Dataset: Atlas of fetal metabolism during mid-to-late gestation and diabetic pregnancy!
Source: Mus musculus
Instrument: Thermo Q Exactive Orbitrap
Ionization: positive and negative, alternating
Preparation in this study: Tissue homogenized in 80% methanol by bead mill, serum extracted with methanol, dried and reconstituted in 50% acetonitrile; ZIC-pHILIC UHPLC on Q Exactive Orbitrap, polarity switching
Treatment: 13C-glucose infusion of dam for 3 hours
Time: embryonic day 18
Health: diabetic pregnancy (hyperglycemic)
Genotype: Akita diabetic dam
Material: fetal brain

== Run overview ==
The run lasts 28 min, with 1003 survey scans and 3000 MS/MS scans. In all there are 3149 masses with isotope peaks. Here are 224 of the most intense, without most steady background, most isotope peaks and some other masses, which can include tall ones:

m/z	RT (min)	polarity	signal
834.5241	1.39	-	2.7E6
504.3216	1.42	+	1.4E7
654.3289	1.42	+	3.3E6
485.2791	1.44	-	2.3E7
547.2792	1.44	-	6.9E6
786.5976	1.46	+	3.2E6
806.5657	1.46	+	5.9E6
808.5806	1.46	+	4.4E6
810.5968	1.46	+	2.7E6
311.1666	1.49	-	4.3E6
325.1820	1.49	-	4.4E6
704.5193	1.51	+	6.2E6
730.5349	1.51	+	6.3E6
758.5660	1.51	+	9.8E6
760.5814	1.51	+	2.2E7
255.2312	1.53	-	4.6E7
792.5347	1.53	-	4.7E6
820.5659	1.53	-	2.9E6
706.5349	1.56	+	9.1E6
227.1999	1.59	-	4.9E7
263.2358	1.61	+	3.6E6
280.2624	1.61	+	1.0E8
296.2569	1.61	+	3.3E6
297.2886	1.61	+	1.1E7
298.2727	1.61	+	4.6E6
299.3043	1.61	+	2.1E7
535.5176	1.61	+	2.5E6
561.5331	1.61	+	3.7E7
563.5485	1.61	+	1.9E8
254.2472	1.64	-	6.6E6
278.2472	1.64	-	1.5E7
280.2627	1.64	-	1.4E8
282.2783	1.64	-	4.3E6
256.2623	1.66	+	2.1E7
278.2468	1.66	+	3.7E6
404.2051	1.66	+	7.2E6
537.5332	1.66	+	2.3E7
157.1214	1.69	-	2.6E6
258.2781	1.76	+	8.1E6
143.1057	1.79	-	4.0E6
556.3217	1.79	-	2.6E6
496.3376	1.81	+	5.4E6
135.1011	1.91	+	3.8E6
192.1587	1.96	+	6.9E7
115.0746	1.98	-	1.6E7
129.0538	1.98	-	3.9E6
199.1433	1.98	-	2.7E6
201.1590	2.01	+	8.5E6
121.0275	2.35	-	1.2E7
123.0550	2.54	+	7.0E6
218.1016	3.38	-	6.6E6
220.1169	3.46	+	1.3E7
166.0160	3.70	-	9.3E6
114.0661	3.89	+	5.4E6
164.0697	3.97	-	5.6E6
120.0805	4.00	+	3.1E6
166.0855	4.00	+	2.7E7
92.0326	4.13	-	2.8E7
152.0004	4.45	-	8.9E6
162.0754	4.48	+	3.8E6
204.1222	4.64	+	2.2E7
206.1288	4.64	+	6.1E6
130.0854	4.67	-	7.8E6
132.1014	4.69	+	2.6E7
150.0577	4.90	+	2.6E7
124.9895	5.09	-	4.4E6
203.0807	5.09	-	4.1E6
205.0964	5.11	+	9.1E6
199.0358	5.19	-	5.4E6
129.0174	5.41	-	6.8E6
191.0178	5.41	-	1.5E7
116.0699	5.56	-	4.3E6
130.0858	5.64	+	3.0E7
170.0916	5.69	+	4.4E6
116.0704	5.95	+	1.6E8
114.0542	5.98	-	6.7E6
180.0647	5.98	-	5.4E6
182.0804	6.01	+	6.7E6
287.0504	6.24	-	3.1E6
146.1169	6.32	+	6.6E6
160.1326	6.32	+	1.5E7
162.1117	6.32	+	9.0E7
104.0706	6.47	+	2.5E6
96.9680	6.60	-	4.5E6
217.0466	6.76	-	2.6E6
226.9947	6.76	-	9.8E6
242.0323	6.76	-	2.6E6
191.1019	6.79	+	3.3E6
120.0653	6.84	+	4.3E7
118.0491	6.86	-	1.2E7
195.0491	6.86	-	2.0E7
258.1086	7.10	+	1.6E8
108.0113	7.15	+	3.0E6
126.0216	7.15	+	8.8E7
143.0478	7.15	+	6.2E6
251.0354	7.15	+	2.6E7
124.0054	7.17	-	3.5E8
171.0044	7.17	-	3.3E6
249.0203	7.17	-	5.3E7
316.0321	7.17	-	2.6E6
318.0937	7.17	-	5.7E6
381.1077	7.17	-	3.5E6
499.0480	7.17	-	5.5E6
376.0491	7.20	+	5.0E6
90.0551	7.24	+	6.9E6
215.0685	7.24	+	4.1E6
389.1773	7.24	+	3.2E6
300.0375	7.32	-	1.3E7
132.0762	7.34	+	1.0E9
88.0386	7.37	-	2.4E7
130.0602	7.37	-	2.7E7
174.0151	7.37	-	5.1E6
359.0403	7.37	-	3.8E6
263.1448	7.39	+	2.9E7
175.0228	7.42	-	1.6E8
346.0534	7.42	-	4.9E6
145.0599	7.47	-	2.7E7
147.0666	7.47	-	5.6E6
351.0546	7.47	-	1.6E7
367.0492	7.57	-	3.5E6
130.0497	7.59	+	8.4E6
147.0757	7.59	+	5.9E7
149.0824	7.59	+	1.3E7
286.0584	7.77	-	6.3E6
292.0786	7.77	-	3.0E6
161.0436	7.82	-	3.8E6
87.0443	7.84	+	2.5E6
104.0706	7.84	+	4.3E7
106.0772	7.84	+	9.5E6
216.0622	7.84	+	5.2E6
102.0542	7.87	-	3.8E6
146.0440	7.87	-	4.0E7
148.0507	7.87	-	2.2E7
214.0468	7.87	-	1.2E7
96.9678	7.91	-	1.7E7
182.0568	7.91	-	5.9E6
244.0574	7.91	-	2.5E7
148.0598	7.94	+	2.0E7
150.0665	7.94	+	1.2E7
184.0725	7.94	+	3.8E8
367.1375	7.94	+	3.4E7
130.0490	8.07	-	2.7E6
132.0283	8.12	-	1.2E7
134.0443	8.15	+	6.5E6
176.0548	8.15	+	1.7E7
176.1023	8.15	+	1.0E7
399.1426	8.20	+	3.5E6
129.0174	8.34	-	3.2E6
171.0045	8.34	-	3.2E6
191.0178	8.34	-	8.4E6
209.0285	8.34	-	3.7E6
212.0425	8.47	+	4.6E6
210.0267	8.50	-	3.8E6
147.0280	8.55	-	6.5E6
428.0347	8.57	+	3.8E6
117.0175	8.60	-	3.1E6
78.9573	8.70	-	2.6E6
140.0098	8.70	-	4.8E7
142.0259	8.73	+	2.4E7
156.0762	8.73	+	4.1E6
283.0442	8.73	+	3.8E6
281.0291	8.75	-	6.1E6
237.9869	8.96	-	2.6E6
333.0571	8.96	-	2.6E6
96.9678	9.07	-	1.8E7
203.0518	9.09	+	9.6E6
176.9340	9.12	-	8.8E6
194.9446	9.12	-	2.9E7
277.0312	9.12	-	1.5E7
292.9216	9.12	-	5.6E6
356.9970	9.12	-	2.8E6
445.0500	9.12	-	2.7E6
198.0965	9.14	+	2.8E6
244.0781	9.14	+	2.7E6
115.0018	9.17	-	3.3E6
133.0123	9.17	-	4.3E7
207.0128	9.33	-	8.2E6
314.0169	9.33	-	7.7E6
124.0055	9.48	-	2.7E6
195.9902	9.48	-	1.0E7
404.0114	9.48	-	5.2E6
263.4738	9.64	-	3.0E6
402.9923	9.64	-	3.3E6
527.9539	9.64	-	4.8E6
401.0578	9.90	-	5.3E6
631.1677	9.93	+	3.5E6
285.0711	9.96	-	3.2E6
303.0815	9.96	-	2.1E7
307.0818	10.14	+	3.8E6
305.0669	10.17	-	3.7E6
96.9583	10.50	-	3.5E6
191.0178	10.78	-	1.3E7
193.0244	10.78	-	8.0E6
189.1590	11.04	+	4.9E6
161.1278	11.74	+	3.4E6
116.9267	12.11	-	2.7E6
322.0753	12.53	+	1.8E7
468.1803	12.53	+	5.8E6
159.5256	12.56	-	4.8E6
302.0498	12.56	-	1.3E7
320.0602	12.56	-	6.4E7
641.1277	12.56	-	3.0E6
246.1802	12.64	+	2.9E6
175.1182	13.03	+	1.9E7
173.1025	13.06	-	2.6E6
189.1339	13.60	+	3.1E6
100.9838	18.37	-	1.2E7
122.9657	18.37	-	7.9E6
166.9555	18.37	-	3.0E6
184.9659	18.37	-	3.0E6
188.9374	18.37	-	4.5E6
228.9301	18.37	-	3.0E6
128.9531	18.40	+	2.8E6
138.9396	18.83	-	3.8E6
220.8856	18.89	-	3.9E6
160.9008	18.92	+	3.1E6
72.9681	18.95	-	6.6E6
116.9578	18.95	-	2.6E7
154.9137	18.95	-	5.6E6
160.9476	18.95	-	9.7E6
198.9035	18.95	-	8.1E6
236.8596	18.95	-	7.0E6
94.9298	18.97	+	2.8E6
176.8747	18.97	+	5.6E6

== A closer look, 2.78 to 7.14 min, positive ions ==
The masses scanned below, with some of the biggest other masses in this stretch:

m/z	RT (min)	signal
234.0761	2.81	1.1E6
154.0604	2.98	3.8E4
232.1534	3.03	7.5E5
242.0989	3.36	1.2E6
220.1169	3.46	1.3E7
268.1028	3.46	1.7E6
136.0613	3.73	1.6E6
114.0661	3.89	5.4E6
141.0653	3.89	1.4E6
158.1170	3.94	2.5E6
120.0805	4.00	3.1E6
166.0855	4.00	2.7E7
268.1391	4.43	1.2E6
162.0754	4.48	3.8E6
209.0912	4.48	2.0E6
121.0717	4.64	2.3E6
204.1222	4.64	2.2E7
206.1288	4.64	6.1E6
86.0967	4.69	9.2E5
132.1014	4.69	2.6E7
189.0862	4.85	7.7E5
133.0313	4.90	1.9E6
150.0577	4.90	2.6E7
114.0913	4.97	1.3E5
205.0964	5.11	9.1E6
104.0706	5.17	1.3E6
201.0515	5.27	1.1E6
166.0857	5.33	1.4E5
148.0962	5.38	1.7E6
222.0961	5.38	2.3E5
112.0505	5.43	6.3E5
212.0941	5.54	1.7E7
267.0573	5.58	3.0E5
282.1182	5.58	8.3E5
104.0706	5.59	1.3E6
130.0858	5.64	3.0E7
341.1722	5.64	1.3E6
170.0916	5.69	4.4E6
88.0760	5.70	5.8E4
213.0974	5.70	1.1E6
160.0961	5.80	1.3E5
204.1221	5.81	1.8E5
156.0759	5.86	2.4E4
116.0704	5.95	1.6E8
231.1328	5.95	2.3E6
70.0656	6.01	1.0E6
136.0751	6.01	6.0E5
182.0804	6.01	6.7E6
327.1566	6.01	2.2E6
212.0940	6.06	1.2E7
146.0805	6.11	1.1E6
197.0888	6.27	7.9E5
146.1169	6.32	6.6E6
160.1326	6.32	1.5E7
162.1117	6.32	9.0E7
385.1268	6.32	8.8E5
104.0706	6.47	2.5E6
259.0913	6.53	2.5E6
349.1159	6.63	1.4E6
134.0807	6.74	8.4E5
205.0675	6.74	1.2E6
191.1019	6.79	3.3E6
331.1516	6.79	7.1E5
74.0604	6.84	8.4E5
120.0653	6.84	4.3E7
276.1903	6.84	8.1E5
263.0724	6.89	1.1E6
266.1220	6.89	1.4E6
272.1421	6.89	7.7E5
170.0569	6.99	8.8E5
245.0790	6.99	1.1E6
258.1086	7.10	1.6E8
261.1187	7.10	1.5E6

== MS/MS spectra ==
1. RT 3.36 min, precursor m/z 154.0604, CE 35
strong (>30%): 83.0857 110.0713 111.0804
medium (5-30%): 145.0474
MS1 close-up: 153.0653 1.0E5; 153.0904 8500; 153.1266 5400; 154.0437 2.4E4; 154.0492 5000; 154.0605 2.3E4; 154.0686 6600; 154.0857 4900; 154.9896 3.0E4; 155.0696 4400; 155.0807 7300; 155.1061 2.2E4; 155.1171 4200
C6H8N3O2+; most likely C6H7N3O2 as [M+H]+. No structure assigned. Some main peaks are unassigned, so the spectrum may be mixed. The spectrum may be mixed.

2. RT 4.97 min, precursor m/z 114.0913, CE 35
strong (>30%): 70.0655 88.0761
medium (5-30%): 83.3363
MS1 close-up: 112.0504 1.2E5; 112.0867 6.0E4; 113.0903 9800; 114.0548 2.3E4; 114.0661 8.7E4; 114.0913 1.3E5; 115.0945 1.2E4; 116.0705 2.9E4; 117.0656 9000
C6H12NO+; most likely C6H11NO as [M+H]+. No structure assigned. Estimated probability 0.86.
Chance of each structure for C6H13NO2 [M+H-H2O]+: 4-(2-Hydroxyethyl)morpholine, OCCN1CCOCC1, p=0.16; none of these, p=0.84
Fragment ions: 88.0761: C4H10NO+ (C2H2 lost); 70.0655: C4H8N+ (C2H4O lost)

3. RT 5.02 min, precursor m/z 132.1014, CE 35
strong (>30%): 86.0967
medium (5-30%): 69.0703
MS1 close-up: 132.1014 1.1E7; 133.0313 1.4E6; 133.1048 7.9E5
C6H14NO2+; most likely C6H13NO2 as [M+H]+. No structure assigned. Estimated probability 0.85.
Fragment ions: 86.0967: C5H12N+ (CH2O2 lost); 69.0703: C5H9+ (CH5NO2 lost)

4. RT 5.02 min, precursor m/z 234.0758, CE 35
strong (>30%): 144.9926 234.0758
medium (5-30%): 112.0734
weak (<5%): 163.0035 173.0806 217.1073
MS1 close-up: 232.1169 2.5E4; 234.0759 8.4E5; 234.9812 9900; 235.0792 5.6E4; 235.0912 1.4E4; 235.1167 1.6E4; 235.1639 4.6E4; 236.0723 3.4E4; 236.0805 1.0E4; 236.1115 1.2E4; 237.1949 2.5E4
C7H17NNaO4S+; most likely C7H17NO4S as [M+Na]+. No structure assigned. Estimated probability 0.87.
Chance of each structure for C7H17NO4S [M+Na]+: C[N+](C)(CCO)CCCS(=O)(=O)[O-], p=0.32; none of these, p=0.68
Fragment ions: 234.0758: precursor; 144.9926: C3H6NaO3S+ (C4H11NO lost); 112.0734: C4H11NNaO+

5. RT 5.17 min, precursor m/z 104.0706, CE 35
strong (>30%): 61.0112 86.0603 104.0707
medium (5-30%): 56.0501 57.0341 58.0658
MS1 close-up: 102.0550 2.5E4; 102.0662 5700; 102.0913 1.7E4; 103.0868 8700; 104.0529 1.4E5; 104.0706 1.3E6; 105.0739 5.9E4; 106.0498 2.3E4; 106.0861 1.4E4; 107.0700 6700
Tentatively 3-aminoisobutanoic acid, CC(CN)C(=O)O (C4H9NO2, [M+H]+). Estimated probability 0.61.
Chance of each structure for C4H9NO2 [M+H]+: 3-aminoisobutanoic acid, CC(CN)C(=O)O, p=0.61; none of these, p=0.39
Fragment ions: 104.0707: precursor; 86.0603: C4H8NO+ (H2O lost); 58.0658: C3H8N+ (CH2O2 lost); 57.0341: C3H5O+ (CH5NO lost); 56.0501: C3H6N+ (CH4O2 lost)

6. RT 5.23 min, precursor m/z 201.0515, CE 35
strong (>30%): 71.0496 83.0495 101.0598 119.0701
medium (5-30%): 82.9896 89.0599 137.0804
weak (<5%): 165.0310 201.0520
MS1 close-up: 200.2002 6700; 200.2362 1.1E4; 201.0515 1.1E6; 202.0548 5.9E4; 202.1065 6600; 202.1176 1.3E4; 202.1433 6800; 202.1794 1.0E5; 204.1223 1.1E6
Likely OCC(CO)(CO)COP(O)O (C5H13O6P, [M+H]+). Estimated probability 0.72.
Chance of each structure for C5H13O6P [M+H]+: OCC(CO)(CO)COP(O)O, p=0.72; none of these, p=0.28
Fragment ions: 201.0520: precursor; 165.0310: C5H10O4P+ (2 H2O lost); 119.0701: C5H11O3+ from *CC(CO)(CO)CO; 101.0598: C5H9O2+; 89.0599: C4H9O2+; 83.0495: C5H7O+; 82.9896: H4O3P+; 71.0496: C4H7O+

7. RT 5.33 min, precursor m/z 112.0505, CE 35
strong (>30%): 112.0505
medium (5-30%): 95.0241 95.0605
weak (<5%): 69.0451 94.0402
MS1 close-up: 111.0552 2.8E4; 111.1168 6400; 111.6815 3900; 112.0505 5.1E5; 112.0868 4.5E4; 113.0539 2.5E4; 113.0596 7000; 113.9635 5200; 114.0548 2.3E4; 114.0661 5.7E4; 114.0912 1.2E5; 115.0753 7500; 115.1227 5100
The ion is C4H6N3O+.

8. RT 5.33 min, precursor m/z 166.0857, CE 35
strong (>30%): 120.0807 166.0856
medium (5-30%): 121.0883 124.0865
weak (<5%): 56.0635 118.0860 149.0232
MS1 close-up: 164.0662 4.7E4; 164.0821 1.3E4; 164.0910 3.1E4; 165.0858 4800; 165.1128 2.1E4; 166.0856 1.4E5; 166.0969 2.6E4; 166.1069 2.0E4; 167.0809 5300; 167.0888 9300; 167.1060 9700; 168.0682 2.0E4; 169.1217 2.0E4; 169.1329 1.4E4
C9H12NO2+; most likely C9H11NO2 as [M+H]+. No structure assigned. This scan alone may not settle the call. Estimated probability 0.72.
Chance of each structure for C9H11NO2 [M+H]+: Phenylalanine, NC(Cc1ccccc1)C(=O)O, p=0.25; none of these, p=0.75
Fragment ions: 166.0856: precursor; 120.0807: C8H10N+ (CH2O2 lost)

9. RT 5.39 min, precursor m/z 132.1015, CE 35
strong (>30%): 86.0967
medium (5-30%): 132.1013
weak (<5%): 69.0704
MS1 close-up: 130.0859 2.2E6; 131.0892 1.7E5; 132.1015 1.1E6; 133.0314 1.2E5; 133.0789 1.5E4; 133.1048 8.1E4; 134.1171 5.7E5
[M+H]+ of C6H13NO2; a weak lead is Isoleucine, CCC(C)C(N)C(=O)O or something close to it. Estimated probability 0.53. Likely class: Carboxylic acids and derivatives.
Fragment ions: 132.1013: precursor; 86.0967: C5H12N+ (CH2O2 lost); 69.0704: C5H9+ (CH5NO2 lost)

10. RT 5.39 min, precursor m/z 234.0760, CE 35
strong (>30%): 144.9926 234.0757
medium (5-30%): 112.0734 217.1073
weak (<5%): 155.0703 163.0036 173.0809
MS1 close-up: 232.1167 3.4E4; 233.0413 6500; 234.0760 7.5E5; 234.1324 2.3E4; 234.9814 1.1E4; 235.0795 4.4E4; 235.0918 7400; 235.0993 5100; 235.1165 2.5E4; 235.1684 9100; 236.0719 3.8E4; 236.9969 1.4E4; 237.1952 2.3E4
C7H17NNaO4S+; most likely C7H17NO4S as [M+Na]+. No structure assigned. Estimated probability 0.87.
Chance of each structure for C7H17NO4S [M+Na]+: C[N+](C)(CCO)CCCS(=O)(=O)[O-], p=0.32; none of these, p=0.68
Fragment ions: 234.0757: precursor; 163.0036: C3H8NaO4S+ (C4H9N lost); 144.9926: C3H6NaO3S+ (C4H11NO lost); 112.0734: C4H11NNaO+

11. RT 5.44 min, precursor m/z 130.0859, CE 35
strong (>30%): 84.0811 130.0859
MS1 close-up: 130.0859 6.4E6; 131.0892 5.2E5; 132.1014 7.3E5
C6H12NO2+; most likely C6H11NO2 as [M+H]+. No structure assigned. Estimated probability 0.77.
Chance of each structure for C6H11NO2 [M+H]+: cycloleucine, NC1(C(=O)O)CCCC1, p=0.11; Pipecolic acid, O=C(O)C1CCCCN1, p=0.03; none of these, p=0.86
Fragment ions: 130.0859: precursor; 84.0811: C5H10N+ (CH2O2 lost)

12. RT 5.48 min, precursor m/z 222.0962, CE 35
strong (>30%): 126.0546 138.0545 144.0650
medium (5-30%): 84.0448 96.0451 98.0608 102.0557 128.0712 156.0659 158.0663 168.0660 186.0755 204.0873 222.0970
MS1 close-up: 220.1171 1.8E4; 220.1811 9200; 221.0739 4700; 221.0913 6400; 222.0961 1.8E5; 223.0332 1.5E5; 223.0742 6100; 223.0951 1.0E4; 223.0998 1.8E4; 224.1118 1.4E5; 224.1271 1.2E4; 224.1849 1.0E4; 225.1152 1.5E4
C8H16NO6+; most likely C8H15NO6 as [M+H]+. No structure assigned. Estimated probability 0.74.
Chance of each structure for C8H15NO6 [M+H]+: CN(C=O)C1C(O)OC(CO)C(O)C1O, p=0.18; O=CCNC1C(O)OC(CO)C(O)C1O, p=0.04; CC(O)C(NC(C(=O)O)C(C)O)C(=O)O (in silico), p=0.03; none of these, p=0.75
Fragment ions: 222.0970: precursor; 204.0873: C8H14NO5+ (H2O lost); 186.0755: C8H12NO4+ (2 H2O lost); 168.0660: C8H10NO3+ (3 H2O lost); 156.0659: C7H10NO3+; 144.0650: C6H10NO3+ (C2H6O3 lost); 138.0545: C7H8NO2+; 128.0712: C6H10NO2+ (C2H6O4 lost); 126.0546: C6H8NO2+; 102.0557: C4H8NO2+; 98.0608: C5H8NO+; 96.0451: C5H6NO+; 84.0448: C4H6NO+

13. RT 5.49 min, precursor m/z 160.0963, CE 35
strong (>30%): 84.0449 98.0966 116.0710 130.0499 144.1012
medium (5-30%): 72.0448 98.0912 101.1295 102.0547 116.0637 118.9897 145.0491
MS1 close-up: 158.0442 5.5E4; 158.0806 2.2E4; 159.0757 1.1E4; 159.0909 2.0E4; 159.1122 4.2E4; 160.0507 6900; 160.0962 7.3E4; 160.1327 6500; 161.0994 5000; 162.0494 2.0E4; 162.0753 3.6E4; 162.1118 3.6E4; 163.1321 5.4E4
C7H14NO3+; most likely C7H13NO3 as [M+H]+. No structure assigned. Estimated probability 0.89.
Chance of each structure for C7H13NO3 [M+H]+: 3-hydroxy-2-(prop-2-enylamino)butanoic acid, C=CCNC(C(=O)O)C(C)O, p=0.07; 1-(1-hydroxyethyl)pyrrolidine-2-carboxylic acid, CC(O)N1CCCC1C(=O)O, p=0.04; none of these, p=0.89
Fragment ions: 130.0499: C5H8NO3+ (C2H6 lost); 116.0710: C5H10NO2+ (C2H4O lost); 102.0547: C4H8NO2+ (C3H6O lost); 98.0966: C6H12N+ (CH2O3 lost); 84.0449: C4H6NO+ (C3H8O2 lost); 72.0448: C3H6NO+ (C4H8O2 lost)

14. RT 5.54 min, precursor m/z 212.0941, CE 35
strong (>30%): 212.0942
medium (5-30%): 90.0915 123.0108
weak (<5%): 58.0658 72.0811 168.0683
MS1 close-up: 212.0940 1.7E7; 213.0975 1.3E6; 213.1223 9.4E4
The ion is C7H18NO4S+. Estimated probability 1.00. Likely class: Organic sulfonic acids and derivatives.
Fragment ions: 212.0942: precursor; 168.0683: C5H14NO3S+ (C2H4O lost); 123.0108: C3H7O3S+ (C4H11NO lost); 90.0915: C4H12NO+; 72.0811: C4H10N+; 58.0658: C3H8N+

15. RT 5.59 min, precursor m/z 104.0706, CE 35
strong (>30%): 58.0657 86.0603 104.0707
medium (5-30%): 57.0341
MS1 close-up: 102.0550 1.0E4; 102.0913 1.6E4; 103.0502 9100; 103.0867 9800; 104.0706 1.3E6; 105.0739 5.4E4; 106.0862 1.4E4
Likely 3-aminoisobutanoic acid, CC(CN)C(=O)O (C4H9NO2, [M+H]+). Estimated probability 0.70.
Chance of each structure for C4H9NO2 [M+H]+: 3-aminoisobutanoic acid, CC(CN)C(=O)O, p=0.70; none of these, p=0.30
Fragment ions: 104.0707: precursor; 86.0603: C4H8NO+ (H2O lost); 58.0657: C3H8N+ (CH2O2 lost); 57.0341: C3H5O+ (CH5NO lost)

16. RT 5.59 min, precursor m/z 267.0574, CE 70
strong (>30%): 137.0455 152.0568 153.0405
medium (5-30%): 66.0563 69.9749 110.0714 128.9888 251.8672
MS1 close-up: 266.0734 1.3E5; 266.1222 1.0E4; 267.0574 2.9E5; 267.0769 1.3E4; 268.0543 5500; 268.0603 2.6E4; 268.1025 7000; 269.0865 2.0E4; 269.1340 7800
[M+Na]+ of C9H12N2O6; a weak lead is Pseudouridine, O=c1[nH]cc(C2OC(CO)C(O)C2O)c(=O)[nH]1 or something close to it. Another ion of the same compound would help confirm this. Estimated probability 0.59.
Fragment ions: 153.0405: C4H9O6+; 137.0455: C4H9O5+

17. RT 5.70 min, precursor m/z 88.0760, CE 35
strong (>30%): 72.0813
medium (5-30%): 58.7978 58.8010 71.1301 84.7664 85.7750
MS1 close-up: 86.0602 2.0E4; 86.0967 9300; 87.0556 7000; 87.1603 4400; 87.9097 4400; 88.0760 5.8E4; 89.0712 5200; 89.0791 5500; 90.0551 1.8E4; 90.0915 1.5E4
The ion is C4H10NO+. This scan alone may not settle the call.

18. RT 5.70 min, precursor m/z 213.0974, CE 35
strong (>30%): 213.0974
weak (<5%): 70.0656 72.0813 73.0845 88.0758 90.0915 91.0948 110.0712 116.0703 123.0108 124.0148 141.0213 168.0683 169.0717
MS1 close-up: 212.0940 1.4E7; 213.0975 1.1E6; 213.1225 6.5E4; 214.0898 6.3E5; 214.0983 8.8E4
The ion is C7H18NO4S+. Estimated probability 0.98. Likely class: Organic sulfonic acids and derivatives. The selected precursor is its M+1 isotope peak.

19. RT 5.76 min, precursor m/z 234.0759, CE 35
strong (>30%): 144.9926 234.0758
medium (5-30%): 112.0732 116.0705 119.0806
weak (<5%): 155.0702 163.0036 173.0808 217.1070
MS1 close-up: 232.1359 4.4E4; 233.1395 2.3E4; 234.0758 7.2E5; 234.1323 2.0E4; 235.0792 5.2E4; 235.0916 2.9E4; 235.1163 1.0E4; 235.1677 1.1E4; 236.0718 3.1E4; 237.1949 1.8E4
Tentatively C[N+](C)(CCO)CCCS(=O)(=O)[O-] (C7H17NO4S, [M+Na]+). Estimated probability 0.58.
Chance of each structure for C7H17NO4S [M+Na]+: C[N+](C)(CCO)CCCS(=O)(=O)[O-], p=0.58; none of these, p=0.42
Fragment ions: 234.0758: precursor; 144.9926: C3H6NaO3S+ (C4H11NO lost); 116.0705: C5H10NO2+; 112.0732: C4H11NNaO+

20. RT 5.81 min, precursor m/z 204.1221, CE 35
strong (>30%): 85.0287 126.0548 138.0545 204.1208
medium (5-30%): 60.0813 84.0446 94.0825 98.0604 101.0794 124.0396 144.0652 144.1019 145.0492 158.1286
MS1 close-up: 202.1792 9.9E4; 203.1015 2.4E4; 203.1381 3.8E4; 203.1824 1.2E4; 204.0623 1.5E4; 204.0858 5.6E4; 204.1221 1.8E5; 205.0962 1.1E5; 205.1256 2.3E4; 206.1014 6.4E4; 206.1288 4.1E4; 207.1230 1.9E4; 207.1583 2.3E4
[M]+ of C9H18NO4; a weak lead is Acetylcarnitine, CC(=O)OC(CC(=O)O)C[N+](C)(C)C or something close to it. Estimated probability 0.57.
Fragment ions: 204.1208: precursor; 145.0492: C6H9O4+ (C3H9N lost); 144.1019: C7H14NO2+ (C2H4O2 lost); 144.0652: C6H10NO3+ (C3H8O lost); 138.0545: C7H8NO2+; 126.0548: C6H8NO2+; 124.0396: C6H6NO2+; 98.0604: C5H8NO+; 85.0287: C4H5O2+; 84.0446: C4H6NO+; 60.0813: C3H10N+

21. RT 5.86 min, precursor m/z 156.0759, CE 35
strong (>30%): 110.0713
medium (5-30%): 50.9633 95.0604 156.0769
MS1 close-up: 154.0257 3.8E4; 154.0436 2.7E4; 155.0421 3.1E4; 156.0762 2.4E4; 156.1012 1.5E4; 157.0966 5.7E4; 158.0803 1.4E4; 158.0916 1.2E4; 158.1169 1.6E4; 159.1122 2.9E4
C6H10N3O2+; most likely C6H9N3O2 as [M+H]+. No structure assigned. Estimated probability 0.87. Likely class: Carboxylic acids and derivatives.
Fragment ions: 156.0769: precursor; 110.0713: C5H8N3+ (CH2O2 lost); 95.0604: C5H7N2+ (CH3NO2 lost)

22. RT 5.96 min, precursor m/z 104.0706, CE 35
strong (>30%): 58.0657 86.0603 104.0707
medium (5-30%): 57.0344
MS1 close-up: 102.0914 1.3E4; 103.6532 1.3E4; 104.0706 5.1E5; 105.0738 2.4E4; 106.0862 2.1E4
Likely 3-aminoisobutanoic acid, CC(CN)C(=O)O (C4H9NO2, [M+H]+). Estimated probability 0.70.
Chance of each structure for C4H9NO2 [M+H]+: 3-aminoisobutanoic acid, CC(CN)C(=O)O, p=0.70; none of these, p=0.30
Fragment ions: 104.0707: precursor; 86.0603: C4H8NO+ (H2O lost); 58.0657: C3H8N+ (CH2O2 lost); 57.0344: C3H5O+ (CH5NO lost)

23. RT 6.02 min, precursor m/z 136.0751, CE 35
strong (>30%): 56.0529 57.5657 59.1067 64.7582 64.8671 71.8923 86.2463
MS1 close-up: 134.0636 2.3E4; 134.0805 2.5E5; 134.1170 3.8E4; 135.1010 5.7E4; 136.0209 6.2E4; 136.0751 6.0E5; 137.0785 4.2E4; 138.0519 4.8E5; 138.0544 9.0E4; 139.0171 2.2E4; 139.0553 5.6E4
The ion is C8H10NO+. Possibly formed in the source. Some main peaks are unassigned, so the spectrum may be mixed.

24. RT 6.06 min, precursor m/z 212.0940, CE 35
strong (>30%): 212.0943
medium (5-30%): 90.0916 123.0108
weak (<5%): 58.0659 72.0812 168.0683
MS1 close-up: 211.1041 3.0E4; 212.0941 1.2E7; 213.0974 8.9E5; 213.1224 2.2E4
The ion is C7H18NO4S+. Estimated probability 1.00. Likely class: Organic sulfonic acids and derivatives.
Fragment ions: 212.0943: precursor; 168.0683: C5H14NO3S+ (C2H4O lost); 123.0108: C3H7O3S+ (C4H11NO lost); 90.0916: C4H12NO+; 72.0812: C4H10N+; 58.0659: C3H8N+

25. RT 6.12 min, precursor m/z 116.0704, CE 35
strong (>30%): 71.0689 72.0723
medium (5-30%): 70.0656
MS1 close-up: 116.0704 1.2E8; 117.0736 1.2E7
Tentative composition C5H10NO2+. Some main peaks are unassigned, so the spectrum may be mixed.

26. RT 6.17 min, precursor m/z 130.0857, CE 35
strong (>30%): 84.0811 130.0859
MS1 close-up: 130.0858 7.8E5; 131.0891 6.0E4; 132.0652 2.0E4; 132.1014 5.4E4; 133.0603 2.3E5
C6H12NO2+; most likely C6H11NO2 as [M+H]+. No structure assigned. Estimated probability 0.87.
Chance of each structure for C6H11NO2 [M+H]+: Pipecolic acid, O=C(O)C1CCCCN1, p=0.26; cycloleucine, NC1(C(=O)O)CCCC1, p=0.08; N-Methyl-L-proline, CN1CCCC1C(=O)O, p=0.03; none of these, p=0.63
Fragment ions: 130.0859: precursor; 84.0811: C5H10N+ (CH2O2 lost)

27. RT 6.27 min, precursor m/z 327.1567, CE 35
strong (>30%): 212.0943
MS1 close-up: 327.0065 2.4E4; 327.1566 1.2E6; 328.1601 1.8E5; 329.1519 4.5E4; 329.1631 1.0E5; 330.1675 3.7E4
Tentative formulas, best first: C14H24N4O3P+, score 0.17; C12H27N2O6S+, score 0.15.

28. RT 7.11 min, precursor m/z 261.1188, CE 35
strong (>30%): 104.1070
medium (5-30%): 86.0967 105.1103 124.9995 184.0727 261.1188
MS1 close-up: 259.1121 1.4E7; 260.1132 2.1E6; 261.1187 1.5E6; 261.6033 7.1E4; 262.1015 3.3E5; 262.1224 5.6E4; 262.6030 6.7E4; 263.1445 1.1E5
Tentative composition C12H18N2NaO3+. Another ion of the same compound would help confirm this. Estimated probability 0.89.
Fragment ions: 261.1188: precursor; 104.1070: C5H14NO+; 86.0967: C5H12N+

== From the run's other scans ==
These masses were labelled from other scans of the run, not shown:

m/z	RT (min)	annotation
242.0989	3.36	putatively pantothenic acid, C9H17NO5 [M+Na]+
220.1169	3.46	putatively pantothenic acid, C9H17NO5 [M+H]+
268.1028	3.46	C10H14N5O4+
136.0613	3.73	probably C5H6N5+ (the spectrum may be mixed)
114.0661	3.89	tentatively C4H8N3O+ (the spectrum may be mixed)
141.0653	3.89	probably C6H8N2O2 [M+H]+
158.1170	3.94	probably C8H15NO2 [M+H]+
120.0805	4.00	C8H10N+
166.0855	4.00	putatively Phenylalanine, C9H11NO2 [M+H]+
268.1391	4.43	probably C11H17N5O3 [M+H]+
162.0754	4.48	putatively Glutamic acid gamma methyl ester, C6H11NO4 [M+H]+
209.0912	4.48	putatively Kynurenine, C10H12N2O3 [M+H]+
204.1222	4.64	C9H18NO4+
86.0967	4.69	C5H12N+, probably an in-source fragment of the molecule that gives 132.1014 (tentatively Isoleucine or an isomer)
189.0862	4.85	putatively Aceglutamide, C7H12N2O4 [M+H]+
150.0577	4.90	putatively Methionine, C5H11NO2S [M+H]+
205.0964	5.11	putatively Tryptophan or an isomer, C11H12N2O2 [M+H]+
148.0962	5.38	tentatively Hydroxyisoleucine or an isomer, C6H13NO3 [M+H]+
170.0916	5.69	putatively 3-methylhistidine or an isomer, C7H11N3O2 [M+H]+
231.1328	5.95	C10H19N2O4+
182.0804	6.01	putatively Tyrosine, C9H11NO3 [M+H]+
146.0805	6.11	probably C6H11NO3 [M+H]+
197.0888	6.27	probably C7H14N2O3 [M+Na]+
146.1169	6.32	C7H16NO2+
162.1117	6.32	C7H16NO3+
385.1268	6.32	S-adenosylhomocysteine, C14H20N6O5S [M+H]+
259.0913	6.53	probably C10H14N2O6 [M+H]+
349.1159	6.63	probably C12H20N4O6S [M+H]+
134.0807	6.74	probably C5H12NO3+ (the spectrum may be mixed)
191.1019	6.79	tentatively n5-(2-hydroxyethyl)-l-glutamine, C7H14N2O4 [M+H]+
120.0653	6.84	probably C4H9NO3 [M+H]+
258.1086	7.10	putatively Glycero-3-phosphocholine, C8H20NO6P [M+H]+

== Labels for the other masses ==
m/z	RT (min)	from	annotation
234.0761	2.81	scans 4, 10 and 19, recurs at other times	tentatively C[N+](C)(CCO)CCCS(=O)(=O)[O-], C7H17NO4S [M+Na]+, usually a lab contaminant (perhaps background, or a peak's tail)
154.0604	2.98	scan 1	probably C6H7N3O2 [M+H]+ (the spectrum may be mixed)
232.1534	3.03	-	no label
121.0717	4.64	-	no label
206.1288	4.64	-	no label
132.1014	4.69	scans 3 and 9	tentatively Isoleucine or an isomer, C6H13NO2 [M+H]+
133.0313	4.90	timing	probably [M+H-NH3]+ of the molecule that gives 150.0577 (putatively Methionine)
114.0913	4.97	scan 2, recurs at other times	probably C6H11NO [M+H]+ (perhaps background, or a peak's tail)
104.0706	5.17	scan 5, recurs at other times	tentatively 3-aminoisobutanoic acid, C4H9NO2 [M+H]+ (perhaps background, or a peak's tail)
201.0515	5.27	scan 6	likely OCC(CO)(CO)COP(O)O, C5H13O6P [M+H]+, usually a lab contaminant
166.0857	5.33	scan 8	probably C9H11NO2 [M+H]+
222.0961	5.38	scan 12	probably C8H15NO6 [M+H]+
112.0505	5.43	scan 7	probably C4H6N3O+
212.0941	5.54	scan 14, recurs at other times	C7H18NO4S+ (perhaps background, or a peak's tail)
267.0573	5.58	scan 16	tentatively Pseudouridine or an isomer, C9H12N2O6 [M+Na]+
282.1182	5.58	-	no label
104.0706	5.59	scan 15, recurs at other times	likely 3-aminoisobutanoic acid, C4H9NO2 [M+H]+ (perhaps background, or a peak's tail)
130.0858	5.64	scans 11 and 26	probably C6H11NO2 [M+H]+
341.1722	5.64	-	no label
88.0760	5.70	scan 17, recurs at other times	probably C4H10NO+ (perhaps background, or a peak's tail)
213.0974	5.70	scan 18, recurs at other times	perhaps an isotope peak of C7H18NO4S+ (perhaps background, or a peak's tail)
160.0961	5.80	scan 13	probably C7H13NO3 [M+H]+
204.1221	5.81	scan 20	tentatively Acetylcarnitine or an isomer, C9H18NO4 [M]+
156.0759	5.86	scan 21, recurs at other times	probably C6H9N3O2 [M+H]+ (perhaps background, or a peak's tail)
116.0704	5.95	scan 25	tentatively C5H10NO2+ (the spectrum may be mixed)
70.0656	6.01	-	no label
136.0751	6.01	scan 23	probably C8H10NO+ (the spectrum may be mixed)
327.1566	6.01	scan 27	no label
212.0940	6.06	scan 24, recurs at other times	C7H18NO4S+ (perhaps background, or a peak's tail)
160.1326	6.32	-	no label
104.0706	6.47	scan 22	likely 3-aminoisobutanoic acid, C4H9NO2 [M+H]+
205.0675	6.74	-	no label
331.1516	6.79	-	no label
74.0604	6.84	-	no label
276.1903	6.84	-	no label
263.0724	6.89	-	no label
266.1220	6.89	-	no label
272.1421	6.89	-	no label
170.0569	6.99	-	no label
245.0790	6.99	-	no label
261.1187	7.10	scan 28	tentatively C12H18N2NaO3+

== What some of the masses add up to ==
- At 4.69 min, 2 masses probably come from one molecule, tentatively Isoleucine or an isomer (C6H13NO2): 132.1014 [M+H]+ and 86.0967 fragment.
- At 4.90 min, 2 masses probably come from one molecule, putatively Methionine (C5H11NO2S): 150.0577 [M+H]+ and 133.0313 [M+H-NH3]+.